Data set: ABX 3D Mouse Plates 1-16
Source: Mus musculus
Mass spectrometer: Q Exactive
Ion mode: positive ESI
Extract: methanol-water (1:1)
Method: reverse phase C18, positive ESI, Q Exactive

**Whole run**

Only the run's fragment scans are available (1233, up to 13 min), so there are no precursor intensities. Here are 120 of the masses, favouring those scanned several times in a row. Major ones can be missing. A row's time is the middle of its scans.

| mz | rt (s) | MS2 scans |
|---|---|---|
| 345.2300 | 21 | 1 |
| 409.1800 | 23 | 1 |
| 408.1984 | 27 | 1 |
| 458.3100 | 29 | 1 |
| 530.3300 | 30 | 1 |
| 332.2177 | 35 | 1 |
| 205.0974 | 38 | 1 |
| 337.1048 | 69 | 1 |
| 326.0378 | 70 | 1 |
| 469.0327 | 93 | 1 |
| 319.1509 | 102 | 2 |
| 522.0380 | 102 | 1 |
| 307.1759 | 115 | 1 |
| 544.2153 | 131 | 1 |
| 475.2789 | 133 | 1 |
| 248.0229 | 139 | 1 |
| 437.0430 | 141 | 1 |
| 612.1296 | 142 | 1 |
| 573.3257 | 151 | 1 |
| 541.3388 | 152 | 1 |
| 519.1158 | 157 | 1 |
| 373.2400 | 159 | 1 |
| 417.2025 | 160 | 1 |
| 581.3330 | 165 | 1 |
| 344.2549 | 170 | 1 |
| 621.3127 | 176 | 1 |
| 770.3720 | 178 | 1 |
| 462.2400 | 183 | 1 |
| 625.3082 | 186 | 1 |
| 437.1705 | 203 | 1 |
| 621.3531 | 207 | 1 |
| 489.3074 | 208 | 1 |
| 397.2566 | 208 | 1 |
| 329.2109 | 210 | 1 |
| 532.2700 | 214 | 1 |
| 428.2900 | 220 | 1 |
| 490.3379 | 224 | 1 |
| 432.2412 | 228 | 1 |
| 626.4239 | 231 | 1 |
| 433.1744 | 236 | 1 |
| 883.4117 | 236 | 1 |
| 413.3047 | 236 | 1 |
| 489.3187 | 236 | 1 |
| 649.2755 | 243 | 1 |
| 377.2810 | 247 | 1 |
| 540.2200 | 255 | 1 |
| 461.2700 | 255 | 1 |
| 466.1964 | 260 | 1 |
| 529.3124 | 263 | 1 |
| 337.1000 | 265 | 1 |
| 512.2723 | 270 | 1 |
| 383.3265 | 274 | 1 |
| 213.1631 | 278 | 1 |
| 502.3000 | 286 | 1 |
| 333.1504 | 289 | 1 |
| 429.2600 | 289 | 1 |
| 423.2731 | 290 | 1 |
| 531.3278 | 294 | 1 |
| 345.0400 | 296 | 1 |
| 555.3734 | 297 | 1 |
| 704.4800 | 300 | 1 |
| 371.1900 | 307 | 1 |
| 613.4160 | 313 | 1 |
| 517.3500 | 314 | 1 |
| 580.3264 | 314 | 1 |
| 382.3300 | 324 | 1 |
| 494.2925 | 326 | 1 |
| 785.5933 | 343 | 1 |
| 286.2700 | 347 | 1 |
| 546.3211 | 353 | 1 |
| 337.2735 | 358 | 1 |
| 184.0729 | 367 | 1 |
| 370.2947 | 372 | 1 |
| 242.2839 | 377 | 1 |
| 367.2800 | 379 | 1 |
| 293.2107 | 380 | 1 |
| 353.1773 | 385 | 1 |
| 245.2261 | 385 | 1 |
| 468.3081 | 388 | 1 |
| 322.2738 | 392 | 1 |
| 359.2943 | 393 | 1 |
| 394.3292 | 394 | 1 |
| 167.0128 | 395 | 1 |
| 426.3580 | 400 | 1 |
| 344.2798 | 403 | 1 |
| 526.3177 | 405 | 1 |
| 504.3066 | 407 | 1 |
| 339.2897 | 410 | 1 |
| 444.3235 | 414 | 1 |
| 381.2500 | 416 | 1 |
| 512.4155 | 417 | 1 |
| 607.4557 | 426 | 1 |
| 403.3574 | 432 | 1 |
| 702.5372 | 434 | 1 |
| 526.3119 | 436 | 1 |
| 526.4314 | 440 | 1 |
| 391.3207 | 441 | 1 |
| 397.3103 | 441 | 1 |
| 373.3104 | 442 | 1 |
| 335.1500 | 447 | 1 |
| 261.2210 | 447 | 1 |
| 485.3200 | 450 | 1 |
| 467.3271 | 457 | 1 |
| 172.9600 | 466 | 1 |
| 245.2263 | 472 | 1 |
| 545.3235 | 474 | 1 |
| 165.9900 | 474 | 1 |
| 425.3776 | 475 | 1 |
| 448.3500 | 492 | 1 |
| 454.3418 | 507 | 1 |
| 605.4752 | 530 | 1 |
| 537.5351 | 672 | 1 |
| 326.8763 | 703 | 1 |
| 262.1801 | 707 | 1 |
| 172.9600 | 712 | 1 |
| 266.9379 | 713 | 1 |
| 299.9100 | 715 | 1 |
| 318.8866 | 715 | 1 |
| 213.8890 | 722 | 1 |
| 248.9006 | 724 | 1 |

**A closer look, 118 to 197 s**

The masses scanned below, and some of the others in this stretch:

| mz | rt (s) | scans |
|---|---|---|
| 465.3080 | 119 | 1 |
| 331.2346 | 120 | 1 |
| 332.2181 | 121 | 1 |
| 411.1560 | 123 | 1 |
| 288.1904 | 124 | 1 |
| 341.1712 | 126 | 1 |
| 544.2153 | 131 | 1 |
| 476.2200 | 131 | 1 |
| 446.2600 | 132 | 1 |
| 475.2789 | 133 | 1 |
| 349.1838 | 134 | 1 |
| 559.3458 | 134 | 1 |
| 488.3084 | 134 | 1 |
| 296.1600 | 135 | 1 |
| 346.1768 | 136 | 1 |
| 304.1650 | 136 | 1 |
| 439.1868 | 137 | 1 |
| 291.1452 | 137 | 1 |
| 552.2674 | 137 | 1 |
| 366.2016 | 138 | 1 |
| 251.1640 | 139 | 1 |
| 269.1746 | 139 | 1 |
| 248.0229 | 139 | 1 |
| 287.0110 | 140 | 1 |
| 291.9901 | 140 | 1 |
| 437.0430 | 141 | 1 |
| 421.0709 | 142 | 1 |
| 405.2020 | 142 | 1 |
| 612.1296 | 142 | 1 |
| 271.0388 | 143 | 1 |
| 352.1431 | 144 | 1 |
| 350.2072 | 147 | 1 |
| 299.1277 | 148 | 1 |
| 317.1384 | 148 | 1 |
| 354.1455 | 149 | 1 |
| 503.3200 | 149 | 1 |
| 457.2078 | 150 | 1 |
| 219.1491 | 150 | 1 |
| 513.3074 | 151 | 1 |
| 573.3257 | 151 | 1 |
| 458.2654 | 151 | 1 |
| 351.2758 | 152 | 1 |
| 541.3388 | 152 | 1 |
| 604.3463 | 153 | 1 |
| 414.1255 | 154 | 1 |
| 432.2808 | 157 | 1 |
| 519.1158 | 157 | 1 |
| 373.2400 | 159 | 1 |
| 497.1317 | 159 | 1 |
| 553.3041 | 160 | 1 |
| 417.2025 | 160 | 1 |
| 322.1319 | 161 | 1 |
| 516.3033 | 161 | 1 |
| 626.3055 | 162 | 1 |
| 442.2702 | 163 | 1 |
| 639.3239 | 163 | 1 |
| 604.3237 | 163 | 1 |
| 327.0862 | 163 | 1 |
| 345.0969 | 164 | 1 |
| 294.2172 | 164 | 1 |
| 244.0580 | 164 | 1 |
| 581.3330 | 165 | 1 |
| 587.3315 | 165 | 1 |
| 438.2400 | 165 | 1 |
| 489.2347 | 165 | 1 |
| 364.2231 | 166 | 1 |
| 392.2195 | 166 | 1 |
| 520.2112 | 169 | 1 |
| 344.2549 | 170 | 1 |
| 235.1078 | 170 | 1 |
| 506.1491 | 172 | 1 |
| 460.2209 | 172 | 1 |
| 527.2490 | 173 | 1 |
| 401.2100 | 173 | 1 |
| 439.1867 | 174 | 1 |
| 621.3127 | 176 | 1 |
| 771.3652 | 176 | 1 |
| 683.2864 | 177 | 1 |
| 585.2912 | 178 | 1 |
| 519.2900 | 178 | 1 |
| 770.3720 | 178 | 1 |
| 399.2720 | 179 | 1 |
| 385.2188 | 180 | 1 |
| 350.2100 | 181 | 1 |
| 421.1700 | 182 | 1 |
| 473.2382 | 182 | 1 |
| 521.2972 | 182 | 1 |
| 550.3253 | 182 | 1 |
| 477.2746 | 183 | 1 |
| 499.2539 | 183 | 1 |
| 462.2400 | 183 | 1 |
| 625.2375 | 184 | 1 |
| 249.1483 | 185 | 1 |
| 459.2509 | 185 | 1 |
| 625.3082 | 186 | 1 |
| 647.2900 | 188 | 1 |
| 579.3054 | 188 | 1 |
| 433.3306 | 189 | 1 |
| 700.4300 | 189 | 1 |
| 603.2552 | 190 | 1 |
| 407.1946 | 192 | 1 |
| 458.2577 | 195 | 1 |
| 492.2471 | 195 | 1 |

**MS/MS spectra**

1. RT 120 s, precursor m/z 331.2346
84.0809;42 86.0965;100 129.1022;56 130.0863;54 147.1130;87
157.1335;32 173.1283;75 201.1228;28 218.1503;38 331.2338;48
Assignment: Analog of isoleucylisoleucyllysine (CCC(C)C(N)C(=O)NC(C(=O)NC(CCCCN)C(=O)O)C(C)CC); mass difference -42.0470, -C3H6. Ion C15H31N4O4+, neutral C15H30N4O4. Treat the relationship as a lead only.
Peak formulas, by exact mass: m/z 84.0809 C5H10N+; m/z 86.0965 C5H12N+; m/z 129.1022 C6H13N2O+; m/z 130.0863 C6H12NO2+; m/z 147.1130 C6H15N2O2+; m/z 157.1335 C8H17N2O+; m/z 218.1503 C9H20N3O3+; m/z 331.2338 C15H31N4O4+ (precursor)

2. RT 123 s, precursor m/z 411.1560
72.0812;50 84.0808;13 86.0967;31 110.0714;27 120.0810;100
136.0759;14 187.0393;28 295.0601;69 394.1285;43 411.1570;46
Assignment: By mass alone: 136.0759 C8H10NO+, 120.0810 C8H10N+, 110.0714 C5H8N3+, 86.0967 C5H12N+, 84.0808 C5H10N+, 72.0812 C4H10N+. Ranked ion formulas (unconfirmed): C15H23N8O4S+, score 0.21; C20H25ClN4NaO2+, score 0.10.

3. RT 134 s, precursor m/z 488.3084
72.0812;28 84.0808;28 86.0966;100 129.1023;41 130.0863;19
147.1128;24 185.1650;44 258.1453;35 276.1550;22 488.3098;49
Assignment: Likely formula C22H41N5O7 ([M+H]+, ion C22H42N5O7+). Class: Polypeptides.
Structure candidates for C22H41N5O7 [M+H]+, most likely first: 0.08 CC(C)CC(N)C(=O)NC(C(=O)NC(CCC(=O)O)C(=O)NC(CCCCN)C(=O)O)C(C)C (in silico); 0.04 CCC(C)C(N)C(=O)NC(C(=O)NC(CCC(=O)O)C(=O)NC(CCCCN)C(=O)O)C(C)C (in silico); 0.88 not listed
Peak formulas, by exact mass: m/z 72.0812 C4H10N+; m/z 84.0808 C5H10N+; m/z 86.0966 C5H12N+; m/z 129.1023 C6H13N2O+; m/z 130.0863 C6H12NO2+; m/z 147.1128 C6H15N2O2+; m/z 185.1650 C10H21N2O+; m/z 258.1453 C11H20N3O4+; m/z 276.1550 C11H22N3O5+; m/z 488.3098 C22H42N5O7+ (precursor)

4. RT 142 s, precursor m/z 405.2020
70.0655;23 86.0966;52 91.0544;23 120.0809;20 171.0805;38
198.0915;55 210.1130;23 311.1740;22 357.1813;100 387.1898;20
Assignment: The ion is C21H29N2O6+. Class: Carboxylic acids and derivatives.
Peak formulas, by exact mass: m/z 70.0655 C4H8N+; m/z 86.0966 C5H12N+; m/z 91.0544 C7H7+; m/z 120.0809 C8H10N+; m/z 171.0805 C12H11O+; m/z 198.0915 C13H12NO+; m/z 210.1130 C11H16NO3+; m/z 311.1740 C16H25NO5+•; m/z 357.1813 C20H25N2O4+ (CH4O2 lost)

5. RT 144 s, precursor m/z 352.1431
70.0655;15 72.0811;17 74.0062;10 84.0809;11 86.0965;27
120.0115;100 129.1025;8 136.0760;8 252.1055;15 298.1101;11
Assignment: Best ion formula, uncertain: C14H26NO7S+.
Peak formulas, by exact mass: m/z 70.0655 C4H8N+; m/z 72.0811 C4H10N+; m/z 74.0062 C2H4NS+; m/z 84.0809 C5H10N+; m/z 86.0965 C5H12N+; m/z 120.0115 C3H6NO2S+; m/z 136.0760 C8H10NO+; m/z 252.1055 C13H18NO2S+; m/z 298.1101 C14H20NO4S+ (3 H2O lost)

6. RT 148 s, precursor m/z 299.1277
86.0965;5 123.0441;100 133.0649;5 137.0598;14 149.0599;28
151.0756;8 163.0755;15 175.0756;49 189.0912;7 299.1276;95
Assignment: The ion is C18H19O4+.
Peak formulas, by exact mass: m/z 123.0441 C7H7O2+; m/z 133.0649 C9H9O+; m/z 137.0598 C8H9O2+; m/z 149.0599 C9H9O2+; m/z 151.0756 C9H11O2+; m/z 163.0755 C10H11O2+; m/z 175.0756 C11H11O2+; m/z 189.0912 C12H13O2+; m/z 299.1276 C18H19O4+ (precursor)

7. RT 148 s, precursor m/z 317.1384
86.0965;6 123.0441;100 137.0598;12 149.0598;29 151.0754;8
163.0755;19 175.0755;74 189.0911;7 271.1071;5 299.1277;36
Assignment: The ion is C18H21O5+.
Peak formulas, by exact mass: m/z 123.0441 C7H7O2+; m/z 137.0598 C8H9O2+; m/z 149.0598 C9H9O2+; m/z 151.0754 C9H11O2+; m/z 163.0755 C10H11O2+; m/z 175.0755 C11H11O2+; m/z 189.0911 C12H13O2+; m/z 299.1277 C18H19O4+ (H2O lost)

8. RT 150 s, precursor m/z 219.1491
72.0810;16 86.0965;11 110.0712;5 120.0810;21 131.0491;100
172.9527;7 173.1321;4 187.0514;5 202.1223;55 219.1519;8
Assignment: [M+H]+ of C13H18N2O; best candidate, uncertain: Cinnamoyl putrescin, NCCCCNC(=O)C=Cc1ccccc1. Class: Cinnamic acids and derivatives.
Structure candidates for C13H18N2O [M+H]+, most likely first: 0.64 Cinnamoyl putrescin, NCCCCNC(=O)C=Cc1ccccc1; 0.36 not listed
Peak formulas, by exact mass: m/z 72.0810 C4H10N+; m/z 86.0965 C5H12N+; m/z 120.0810 C8H10N+ (C5H9NO lost); m/z 131.0491 C9H7O+ (C4H12N2 lost); m/z 202.1223 C13H16NO+ (NH3 lost); m/z 219.1519 C13H19N2O+ (precursor)

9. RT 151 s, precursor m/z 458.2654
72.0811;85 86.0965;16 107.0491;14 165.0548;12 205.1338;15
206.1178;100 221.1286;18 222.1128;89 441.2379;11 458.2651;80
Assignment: Likely formula C25H35N3O5 ([M+H]+, ion C25H36N3O5+). Class: Phenols.
Structure candidates for C25H35N3O5 [M+H]+, most likely first: 0.10 NCCCCN(CCCNC(=O)CCc1ccc(O)cc1)C(=O)CCc1ccc(O)c(O)c1 (in silico); 0.06 NCCCCN(CCCNC(=O)CCc1ccc(O)c(O)c1)C(=O)CCc1ccc(O)cc1 (in silico); 0.84 not listed
Peak formulas, by exact mass: m/z 72.0811 C4H10N+; m/z 86.0965 C5H12N+; m/z 107.0491 C7H7O+; m/z 165.0548 C9H9O3+; m/z 205.1338 C12H17N2O+; m/z 206.1178 C12H16NO2+; m/z 221.1286 C12H17N2O2+; m/z 222.1128 C12H16NO3+; m/z 441.2379 C25H33N2O5+ (NH3 lost); m/z 458.2651 C25H36N3O5+ (precursor)

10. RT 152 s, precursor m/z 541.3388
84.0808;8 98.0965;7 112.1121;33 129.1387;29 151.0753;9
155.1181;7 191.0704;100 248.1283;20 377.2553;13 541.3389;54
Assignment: Likely formula C30H44N4O5 ([M+H]+, ion C30H45N4O5+).
Peak formulas, by exact mass: m/z 84.0808 C5H10N+; m/z 98.0965 C6H12N+; m/z 112.1121 C7H14N+; m/z 129.1387 C7H17N2+; m/z 151.0753 C9H11O2+; m/z 155.1181 C8H15N2O+; m/z 191.0704 C11H11O3+; m/z 248.1283 C14H18NO3+; m/z 377.2553 C20H33N4O3+; m/z 541.3389 C30H45N4O5+ (precursor)

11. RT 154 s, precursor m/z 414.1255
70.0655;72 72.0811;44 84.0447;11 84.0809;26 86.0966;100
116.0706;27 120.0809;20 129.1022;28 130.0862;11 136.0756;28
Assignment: By mass alone: 120.0809 C8H10N+, 116.0706 C5H10NO2+, 86.0966 C5H12N+, 84.0809 C5H10N+, 84.0447 C4H6NO+, 72.0811 C4H10N+, 70.0655 C4H8N+.

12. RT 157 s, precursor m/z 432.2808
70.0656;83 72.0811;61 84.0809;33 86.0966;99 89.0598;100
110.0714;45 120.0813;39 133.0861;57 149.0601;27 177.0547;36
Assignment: The ion is C18H42NO10+. Class: Organooxygen compounds.
Peak formulas, by exact mass: m/z 89.0598 C4H9O2+; m/z 133.0861 C6H13O3+; m/z 149.0601 C9H9O2+; m/z 177.0547 C10H9O3+

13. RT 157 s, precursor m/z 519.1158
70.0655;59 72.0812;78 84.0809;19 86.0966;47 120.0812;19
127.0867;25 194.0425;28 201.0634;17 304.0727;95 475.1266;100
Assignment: Best ion formula, uncertain: C20H24N4NaO9S+.
Peak formulas, by exact mass: m/z 70.0655 C4H8N+; m/z 72.0812 C4H10N+; m/z 84.0809 C5H10N+; m/z 86.0966 C5H12N+; m/z 120.0812 C8H10N+; m/z 127.0867 C6H11N2O+; m/z 194.0425 C7H9NNaO4+; m/z 201.0634 C9H10N2NaO2+; m/z 475.1266 C19H24N4NaO7S+ (CO2 lost)

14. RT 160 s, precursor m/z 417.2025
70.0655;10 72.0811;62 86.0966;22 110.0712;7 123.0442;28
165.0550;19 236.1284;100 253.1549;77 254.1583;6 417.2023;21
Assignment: Likely formula C22H28N2O6 ([M+H]+, ion C22H29N2O6+). Class: Phenols.
Structure candidates for C22H28N2O6 [M+H]+, most likely first: 0.20 O=C(CCc1ccc(O)c(O)c1)NCCCCNC(=O)CCc1ccc(O)c(O)c1 (in silico); 0.04 O=C(CCc1ccc(O)cc1O)NCCCCNC(=O)CCc1ccc(O)cc1O; 0.76 not listed
Peak formulas, by exact mass: m/z 70.0655 C4H8N+; m/z 72.0811 C4H10N+; m/z 86.0966 C5H12N+; m/z 123.0442 C7H7O2+; m/z 165.0550 C9H9O3+; m/z 236.1284 C13H18NO3+; m/z 253.1549 C13H21N2O3+; m/z 417.2023 C22H29N2O6+ (precursor)

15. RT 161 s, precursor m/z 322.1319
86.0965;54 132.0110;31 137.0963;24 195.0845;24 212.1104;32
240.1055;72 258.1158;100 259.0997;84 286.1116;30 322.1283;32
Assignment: Likely formula C13H23NO6S ([M+H]+, ion C13H24NO6S+). Class: Carboxylic acids and derivatives.
Peak formulas, by exact mass: m/z 86.0965 C5H12N+; m/z 132.0110 C4H6NO2S+; m/z 137.0963 C9H13O+; m/z 195.0845 C11H15OS+; m/z 212.1104 C11H18NOS+; m/z 240.1055 C12H18NO2S+; m/z 258.1158 C12H20NO3S+ (CH2O2 + H2O lost); m/z 259.0997 C12H19O4S+ (CH5NO2 lost); m/z 286.1116 C13H20NO4S+ (2 H2O lost)

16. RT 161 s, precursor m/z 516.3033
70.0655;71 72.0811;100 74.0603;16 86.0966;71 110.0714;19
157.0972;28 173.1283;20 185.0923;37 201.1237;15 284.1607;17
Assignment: Likely formula C23H41N5O8 ([M+H]+, ion C23H42N5O8+). Class: Polypeptides.
Peak formulas, by exact mass: m/z 70.0655 C4H8N+; m/z 72.0811 C4H10N+; m/z 74.0603 C3H8NO+; m/z 86.0966 C5H12N+; m/z 110.0714 C5H8N3+; m/z 157.0972 C7H13N2O2+; m/z 173.1283 C8H17N2O2+; m/z 185.0923 C8H13N2O3+; m/z 201.1237 C9H17N2O3+; m/z 284.1607 C13H22N3O4+

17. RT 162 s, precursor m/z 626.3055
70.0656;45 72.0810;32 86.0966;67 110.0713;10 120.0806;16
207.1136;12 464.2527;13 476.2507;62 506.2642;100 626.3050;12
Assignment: Mass differences fit C6H10O5 to 464.2527. By mass alone: 120.0806 C8H10N+, 110.0713 C5H8N3+, 86.0966 C5H12N+, 72.0810 C4H10N+, 70.0656 C4H8N+.

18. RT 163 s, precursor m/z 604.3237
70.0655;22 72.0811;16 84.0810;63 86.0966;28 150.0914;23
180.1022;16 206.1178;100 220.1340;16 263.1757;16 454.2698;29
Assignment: By mass alone: 150.0914 C9H12NO+, 86.0966 C5H12N+, 84.0810 C5H10N+, 72.0811 C4H10N+, 70.0655 C4H8N+. Ranked ion formulas (unconfirmed): C31H46N3O9+, score 0.18.

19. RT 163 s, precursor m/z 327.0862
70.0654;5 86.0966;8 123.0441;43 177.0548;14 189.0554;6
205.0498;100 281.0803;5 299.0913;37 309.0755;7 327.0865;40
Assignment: The ion is C18H15O6+.
Peak formulas, by exact mass: m/z 123.0441 C7H7O2+; m/z 177.0548 C10H9O3+; m/z 189.0554 C11H9O3+; m/z 205.0498 C11H9O4+; m/z 281.0803 C17H13O4+ (CH2O2 lost); m/z 299.0913 C17H15O5+ (CO lost); m/z 309.0755 C18H13O5+ (H2O lost); m/z 327.0865 C18H15O6+ (precursor)

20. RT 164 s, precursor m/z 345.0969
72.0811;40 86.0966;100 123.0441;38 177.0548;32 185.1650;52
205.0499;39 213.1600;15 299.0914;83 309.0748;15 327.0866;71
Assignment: Mass differences fit H2O to 327.0866, CH2O2 to 299.0914. By mass alone: 123.0441 C7H7O2+, 86.0966 C5H12N+, 72.0811 C4H10N+.

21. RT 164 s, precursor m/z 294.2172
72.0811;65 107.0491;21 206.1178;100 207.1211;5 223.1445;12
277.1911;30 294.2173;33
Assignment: Likely formula C16H27N3O2 ([M+H]+, ion C16H28N3O2+). Class: Phenols.
Structure candidates for C16H27N3O2 [M+H]+, most likely first: 0.19 NCCCCNCCCNC(=O)CCc1ccc(O)cc1 (in silico); 0.05 NCCCNCCCCNC(=O)CCc1ccc(O)cc1 (in silico); 0.76 not listed
Peak formulas, by exact mass: m/z 72.0811 C4H10N+; m/z 107.0491 C7H7O+; m/z 206.1178 C12H16NO2+ (C4H12N2 lost); m/z 223.1445 C12H19N2O2+ (C4H9N lost); m/z 277.1911 C16H25N2O2+ (NH3 lost); m/z 294.2173 C16H28N3O2+ (precursor)

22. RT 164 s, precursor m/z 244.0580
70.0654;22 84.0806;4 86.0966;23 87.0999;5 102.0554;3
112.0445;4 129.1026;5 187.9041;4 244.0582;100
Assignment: The ion is C11H11NNaO4+. Another ion of the same compound would help confirm this.

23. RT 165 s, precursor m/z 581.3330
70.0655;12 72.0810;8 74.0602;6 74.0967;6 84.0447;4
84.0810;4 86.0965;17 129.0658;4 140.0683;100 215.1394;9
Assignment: By mass alone: 86.0965 C5H12N+, 74.0967 C4H12N+, 74.0602 C3H8NO+, 72.0810 C4H10N+, 70.0655 C4H8N+.

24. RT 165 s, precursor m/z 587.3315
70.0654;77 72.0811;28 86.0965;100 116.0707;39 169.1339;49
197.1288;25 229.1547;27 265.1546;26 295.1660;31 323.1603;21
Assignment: Best ion formula, uncertain: C27H47N4O10+. Class: Carboxylic acids and derivatives.
Peak formulas, by exact mass: m/z 70.0654 C4H8N+; m/z 72.0811 C4H10N+; m/z 86.0965 C5H12N+; m/z 116.0707 C5H10NO2+; m/z 169.1339 C9H17N2O+; m/z 197.1288 C10H17N2O2+; m/z 229.1547 C11H21N2O3+; m/z 265.1546 C14H21N2O3+; m/z 295.1660 C15H23N2O4+; m/z 323.1603 C16H23N2O5+

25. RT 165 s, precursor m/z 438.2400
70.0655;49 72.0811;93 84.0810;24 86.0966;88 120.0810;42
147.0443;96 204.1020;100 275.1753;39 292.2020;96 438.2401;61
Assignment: [M+H]+ of C25H31N3O4; best candidate, uncertain: Dicoumaroyl Spermidine, O=C(C=Cc1ccc(O)cc1)NCCCCNCCCNC(=O)C=Cc1ccc(O)cc1.
Structure candidates for C25H31N3O4 [M+H]+, most likely first: 0.65 Dicoumaroyl Spermidine, O=C(C=Cc1ccc(O)cc1)NCCCCNCCCNC(=O)C=Cc1ccc(O)cc1; 0.05 O=C1CC(c2ccc(O)cc2)NCCCN(C(=O)C=Cc2ccc(O)cc2)CCCCN1; 0.03 NCCCNCCCCN(C(=O)C=Cc1ccc(O)cc1)C(=O)C=Cc1ccc(O)cc1; 0.27 not listed
Peak formulas, by exact mass: m/z 70.0655 C4H8N+; m/z 72.0811 C4H10N+; m/z 84.0810 C5H10N+; m/z 86.0966 C5H12N+; m/z 120.0810 C8H10N+; m/z 147.0443 C9H7O2+; m/z 204.1020 C12H14NO2+; m/z 275.1753 C16H23N2O2+; m/z 292.2020 C16H26N3O2+; m/z 438.2401 C25H32N3O4+ (precursor)

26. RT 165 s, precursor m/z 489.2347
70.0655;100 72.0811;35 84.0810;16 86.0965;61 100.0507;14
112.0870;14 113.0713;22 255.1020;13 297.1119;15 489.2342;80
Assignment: By mass alone: 113.0713 C5H9N2O+, 112.0870 C5H10N3+, 100.0507 C3H6N3O+, 86.0965 C5H12N+, 84.0810 C5H10N+, 72.0811 C4H10N+, 70.0655 C4H8N+. Ranked ion formulas (unconfirmed): C24H33N4O7+, score 0.30.

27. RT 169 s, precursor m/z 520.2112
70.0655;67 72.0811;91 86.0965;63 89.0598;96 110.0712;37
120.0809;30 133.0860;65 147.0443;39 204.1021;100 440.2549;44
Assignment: Mass differences fit SO3 to 440.2549. By mass alone: 133.0860 C6H13O3+, 120.0809 C8H10N+, 110.0712 C5H8N3+, 89.0598 C4H9O2+, 86.0965 C5H12N+, 72.0811 C4H10N+, 70.0655 C4H8N+. Ranked ion formulas (unconfirmed): C25H34N3O7S+, score 0.24.

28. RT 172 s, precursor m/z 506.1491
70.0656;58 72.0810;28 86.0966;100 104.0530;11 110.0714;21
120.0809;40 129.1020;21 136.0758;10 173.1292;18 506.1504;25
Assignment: By mass alone: 136.0758 C8H10NO+, 120.0809 C8H10N+, 110.0714 C5H8N3+, 86.0966 C5H12N+, 72.0810 C4H10N+, 70.0656 C4H8N+.

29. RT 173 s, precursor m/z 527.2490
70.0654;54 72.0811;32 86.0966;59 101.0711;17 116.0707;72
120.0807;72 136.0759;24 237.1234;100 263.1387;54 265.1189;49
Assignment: The ion is C27H35N4O7+.
Peak formulas, by exact mass: m/z 70.0654 C4H8N+; m/z 72.0811 C4H10N+; m/z 86.0966 C5H12N+; m/z 101.0711 C4H9N2O+; m/z 116.0707 C5H10NO2+; m/z 120.0807 C8H10N+; m/z 136.0759 C8H10NO+; m/z 237.1234 C12H17N2O3+; m/z 263.1387 C14H19N2O3+; m/z 265.1189 C13H17N2O4+

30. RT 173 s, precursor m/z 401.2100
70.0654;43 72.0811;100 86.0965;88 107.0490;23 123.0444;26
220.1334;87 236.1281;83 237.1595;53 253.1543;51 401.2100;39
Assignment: By mass alone: 123.0444 C7H7O2+, 86.0965 C5H12N+, 72.0811 C4H10N+, 70.0654 C4H8N+. Ranked ion formulas (unconfirmed): C19H33N2O5S+, score 0.35.

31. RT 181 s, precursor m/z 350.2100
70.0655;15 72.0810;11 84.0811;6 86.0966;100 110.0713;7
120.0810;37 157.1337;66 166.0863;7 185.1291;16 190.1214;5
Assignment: By mass alone: 157.1337 C8H17N2O+, 120.0810 C8H10N+, 110.0713 C5H8N3+, 86.0966 C5H12N+, 84.0811 C5H10N+, 72.0810 C4H10N+, 70.0655 C4H8N+. Ranked ion formulas (unconfirmed): C15H32N3O4S+, score 0.08.

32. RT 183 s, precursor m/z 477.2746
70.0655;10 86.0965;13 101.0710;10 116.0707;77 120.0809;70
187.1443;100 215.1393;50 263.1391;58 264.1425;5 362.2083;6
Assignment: By mass alone: 120.0809 C8H10N+, 116.0707 C5H10NO2+, 101.0710 C4H9N2O+, 86.0965 C5H12N+, 70.0655 C4H8N+.

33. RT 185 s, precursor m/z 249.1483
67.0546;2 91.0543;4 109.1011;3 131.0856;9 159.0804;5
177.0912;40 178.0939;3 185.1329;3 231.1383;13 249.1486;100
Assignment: The ion is C15H21O3+.
Peak formulas, by exact mass: m/z 67.0546 C5H7+; m/z 91.0543 C7H7+; m/z 109.1011 C8H13+; m/z 131.0856 C10H11+; m/z 159.0804 C11H11O+ (C4H10O2 lost); m/z 177.0912 C11H13O2+ (C4H8O lost); m/z 185.1329 C14H17+ (CH2O2 + H2O lost); m/z 231.1383 C15H19O2+ (H2O lost); m/z 249.1486 C15H21O3+ (precursor)

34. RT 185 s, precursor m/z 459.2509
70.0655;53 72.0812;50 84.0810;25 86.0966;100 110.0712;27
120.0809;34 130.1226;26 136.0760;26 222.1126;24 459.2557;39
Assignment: By mass alone: 136.0760 C8H10NO+, 120.0809 C8H10N+, 110.0712 C5H8N3+, 86.0966 C5H12N+, 84.0810 C5H10N+, 72.0812 C4H10N+, 70.0655 C4H8N+. Ranked ion formulas (unconfirmed): C25H35N2O6+, score 0.08.

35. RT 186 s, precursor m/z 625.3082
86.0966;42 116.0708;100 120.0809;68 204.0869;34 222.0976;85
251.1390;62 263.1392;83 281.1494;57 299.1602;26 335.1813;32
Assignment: Likely formula C29H44N4O11 ([M+H]+, ion C29H45N4O11+).
Structure candidates for C29H44N4O11 [M+H]+, most likely first: 0.07 CCC(C)C(NC(=O)C(CO)NCC(=O)C(O)C(O)C(O)CO)C(=O)NC(Cc1ccccc1)C(=O)N1CCCC1C(=O)O (in silico); 0.05 CC(C)CC(NC(=O)C(CO)NCC(=O)C(O)C(O)C(O)CO)C(=O)NC(Cc1ccccc1)C(=O)N1CCCC1C(=O)O (in silico); 0.88 not listed
Peak formulas, by exact mass: m/z 86.0966 C5H12N+; m/z 116.0708 C5H10NO2+; m/z 120.0809 C8H10N+; m/z 204.0869 C8H14NO5+; m/z 222.0976 C8H16NO6+; m/z 251.1390 C13H19N2O3+; m/z 263.1392 C14H19N2O3+; m/z 281.1494 C14H21N2O4+; m/z 299.1602 C14H23N2O5+

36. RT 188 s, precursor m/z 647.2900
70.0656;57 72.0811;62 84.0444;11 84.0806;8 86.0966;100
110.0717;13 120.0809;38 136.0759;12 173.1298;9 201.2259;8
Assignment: Elutes with scan 35, and the two masses fit one molecule, C29H44N4O11, as [M+H]+ there and [M+Na]+ here. That would make the ion C29H44N4NaO11+.
Peak formulas, by exact mass: m/z 70.0656 C4H8N+; m/z 72.0811 C4H10N+; m/z 84.0444 C4H6NO+; m/z 84.0806 C5H10N+; m/z 86.0966 C5H12N+; m/z 110.0717 C5H8N3+; m/z 120.0809 C8H10N+; m/z 136.0759 C8H10NO+

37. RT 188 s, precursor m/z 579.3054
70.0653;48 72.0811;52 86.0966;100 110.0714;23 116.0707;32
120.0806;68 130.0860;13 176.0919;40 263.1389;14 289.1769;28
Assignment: By mass alone: 120.0806 C8H10N+, 116.0707 C5H10NO2+, 110.0714 C5H8N3+, 86.0966 C5H12N+, 72.0811 C4H10N+, 70.0653 C4H8N+.

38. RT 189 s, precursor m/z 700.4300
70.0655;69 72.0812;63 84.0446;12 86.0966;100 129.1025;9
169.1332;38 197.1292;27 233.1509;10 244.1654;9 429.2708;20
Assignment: By mass alone: 129.1025 C6H13N2O+, 86.0966 C5H12N+, 84.0446 C4H6NO+, 72.0812 C4H10N+, 70.0655 C4H8N+.

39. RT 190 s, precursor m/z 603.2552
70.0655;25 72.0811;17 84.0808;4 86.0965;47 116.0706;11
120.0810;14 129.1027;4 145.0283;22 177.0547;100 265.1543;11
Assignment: By mass alone: 120.0810 C8H10N+, 116.0706 C5H10NO2+, 86.0965 C5H12N+, 72.0811 C4H10N+, 70.0655 C4H8N+. Ranked ion formulas (unconfirmed): C30H39N2O11+, score 0.29.

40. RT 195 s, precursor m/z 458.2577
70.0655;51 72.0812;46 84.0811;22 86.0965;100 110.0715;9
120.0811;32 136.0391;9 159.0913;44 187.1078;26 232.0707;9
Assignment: By mass alone: 159.0913 C10H11N2+, 120.0811 C8H10N+, 110.0715 C5H8N3+, 86.0965 C5H12N+, 84.0811 C5H10N+, 72.0812 C4H10N+, 70.0655 C4H8N+.

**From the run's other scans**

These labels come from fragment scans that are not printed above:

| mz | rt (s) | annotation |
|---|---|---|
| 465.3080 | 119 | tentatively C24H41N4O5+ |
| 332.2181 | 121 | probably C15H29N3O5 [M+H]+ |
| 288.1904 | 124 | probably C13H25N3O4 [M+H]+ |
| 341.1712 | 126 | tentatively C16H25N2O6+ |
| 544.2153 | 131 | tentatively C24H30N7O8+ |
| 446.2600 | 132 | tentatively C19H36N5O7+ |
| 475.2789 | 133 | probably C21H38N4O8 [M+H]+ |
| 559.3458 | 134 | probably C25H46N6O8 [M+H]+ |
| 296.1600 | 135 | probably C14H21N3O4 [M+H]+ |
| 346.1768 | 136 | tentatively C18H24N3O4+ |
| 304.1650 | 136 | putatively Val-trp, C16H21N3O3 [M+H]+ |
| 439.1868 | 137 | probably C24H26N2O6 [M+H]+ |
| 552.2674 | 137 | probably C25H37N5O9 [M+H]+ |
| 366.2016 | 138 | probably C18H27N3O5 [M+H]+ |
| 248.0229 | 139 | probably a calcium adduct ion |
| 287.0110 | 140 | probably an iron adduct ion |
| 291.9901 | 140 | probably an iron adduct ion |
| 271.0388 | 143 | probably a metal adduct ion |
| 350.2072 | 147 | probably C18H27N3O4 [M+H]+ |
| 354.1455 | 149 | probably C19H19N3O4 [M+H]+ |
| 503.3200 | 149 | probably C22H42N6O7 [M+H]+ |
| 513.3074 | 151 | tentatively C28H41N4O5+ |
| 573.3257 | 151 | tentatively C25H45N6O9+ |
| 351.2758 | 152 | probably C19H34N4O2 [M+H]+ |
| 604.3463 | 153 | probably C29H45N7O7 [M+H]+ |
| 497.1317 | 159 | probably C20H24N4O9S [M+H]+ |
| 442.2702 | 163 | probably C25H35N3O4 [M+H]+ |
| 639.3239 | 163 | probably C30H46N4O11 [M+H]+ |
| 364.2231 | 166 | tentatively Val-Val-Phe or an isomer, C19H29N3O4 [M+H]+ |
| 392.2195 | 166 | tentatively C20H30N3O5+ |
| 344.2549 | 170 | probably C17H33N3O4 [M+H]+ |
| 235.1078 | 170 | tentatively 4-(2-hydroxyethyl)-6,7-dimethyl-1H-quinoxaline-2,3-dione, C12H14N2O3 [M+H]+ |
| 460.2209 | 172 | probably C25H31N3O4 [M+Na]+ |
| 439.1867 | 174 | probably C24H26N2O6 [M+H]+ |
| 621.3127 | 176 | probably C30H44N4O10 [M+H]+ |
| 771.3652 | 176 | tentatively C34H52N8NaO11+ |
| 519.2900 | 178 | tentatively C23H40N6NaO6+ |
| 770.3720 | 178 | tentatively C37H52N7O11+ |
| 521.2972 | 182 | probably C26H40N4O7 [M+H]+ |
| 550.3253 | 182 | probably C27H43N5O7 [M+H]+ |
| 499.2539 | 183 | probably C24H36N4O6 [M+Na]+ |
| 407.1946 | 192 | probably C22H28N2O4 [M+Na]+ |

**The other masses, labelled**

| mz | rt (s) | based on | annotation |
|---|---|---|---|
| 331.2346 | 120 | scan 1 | C15H31N4O4+ |
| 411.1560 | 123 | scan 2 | not assigned |
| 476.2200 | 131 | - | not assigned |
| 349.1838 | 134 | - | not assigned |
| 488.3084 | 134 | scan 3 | probably C22H41N5O7 [M+H]+ |
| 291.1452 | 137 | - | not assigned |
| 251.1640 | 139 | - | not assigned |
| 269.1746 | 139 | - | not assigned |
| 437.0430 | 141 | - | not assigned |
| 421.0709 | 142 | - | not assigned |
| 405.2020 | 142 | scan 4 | C21H29N2O6+ |
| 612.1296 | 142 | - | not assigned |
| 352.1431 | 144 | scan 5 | tentatively C14H26NO7S+ |
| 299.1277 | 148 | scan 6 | C18H19O4+ |
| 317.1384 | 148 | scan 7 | C18H21O5+ |
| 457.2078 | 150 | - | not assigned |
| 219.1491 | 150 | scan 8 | tentatively Cinnamoyl putrescin, C13H18N2O [M+H]+ |
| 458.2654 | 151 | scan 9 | probably C25H35N3O5 [M+H]+ |
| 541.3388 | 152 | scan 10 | probably C30H44N4O5 [M+H]+ |
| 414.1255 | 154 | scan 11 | not assigned |
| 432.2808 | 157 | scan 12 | C18H42NO10+ |
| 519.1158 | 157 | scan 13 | tentatively C20H24N4NaO9S+ |
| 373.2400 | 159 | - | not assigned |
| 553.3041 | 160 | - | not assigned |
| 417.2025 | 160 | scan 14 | probably C22H28N2O6 [M+H]+ |
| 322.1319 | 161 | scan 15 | probably C13H23NO6S [M+H]+ |
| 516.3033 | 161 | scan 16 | probably C23H41N5O8 [M+H]+ |
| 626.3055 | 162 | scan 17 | not assigned |
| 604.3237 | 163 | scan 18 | not assigned |
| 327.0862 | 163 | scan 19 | C18H15O6+ |
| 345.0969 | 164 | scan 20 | not assigned |
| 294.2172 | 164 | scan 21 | probably C16H27N3O2 [M+H]+ |
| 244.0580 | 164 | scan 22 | probably C11H11NNaO4+ |
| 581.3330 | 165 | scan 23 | not assigned |
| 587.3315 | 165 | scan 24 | tentatively C27H47N4O10+ |
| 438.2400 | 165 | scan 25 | tentatively Dicoumaroyl Spermidine, C25H31N3O4 [M+H]+ |
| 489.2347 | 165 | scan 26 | not assigned |
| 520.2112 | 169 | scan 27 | not assigned |
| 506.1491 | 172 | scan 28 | not assigned |
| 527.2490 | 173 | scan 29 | C27H35N4O7+ |
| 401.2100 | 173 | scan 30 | not assigned |
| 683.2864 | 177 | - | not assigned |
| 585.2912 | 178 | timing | probably [M+H-2H2O]+ of the molecule that gives 621.3127 (C30H44N4O10) |
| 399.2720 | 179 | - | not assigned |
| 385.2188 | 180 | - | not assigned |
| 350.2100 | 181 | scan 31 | not assigned |
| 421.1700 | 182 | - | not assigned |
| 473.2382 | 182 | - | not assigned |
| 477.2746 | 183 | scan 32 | not assigned |
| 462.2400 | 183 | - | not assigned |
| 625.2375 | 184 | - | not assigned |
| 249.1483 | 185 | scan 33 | C15H21O3+ |
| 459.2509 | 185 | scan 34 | not assigned |
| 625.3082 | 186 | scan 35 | probably C29H44N4O11 [M+H]+ |
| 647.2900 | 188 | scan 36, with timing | probably [M+Na]+ of the molecule that gives 625.3082 (C29H44N4O11) |
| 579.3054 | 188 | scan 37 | not assigned |
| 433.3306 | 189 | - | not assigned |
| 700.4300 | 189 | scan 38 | not assigned |
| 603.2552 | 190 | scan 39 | not assigned |
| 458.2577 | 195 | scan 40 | not assigned |
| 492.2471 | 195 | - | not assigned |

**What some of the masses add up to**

- At 176 s, 2 masses probably come from one molecule, C30H44N4O10: 621.3127 [M+H]+ and 585.2912 [M+H-2H2O]+.
- At 186 s, 2 masses probably come from one molecule, C29H44N4O11: 625.3082 [M+H]+ and 647.2900 [M+Na]+.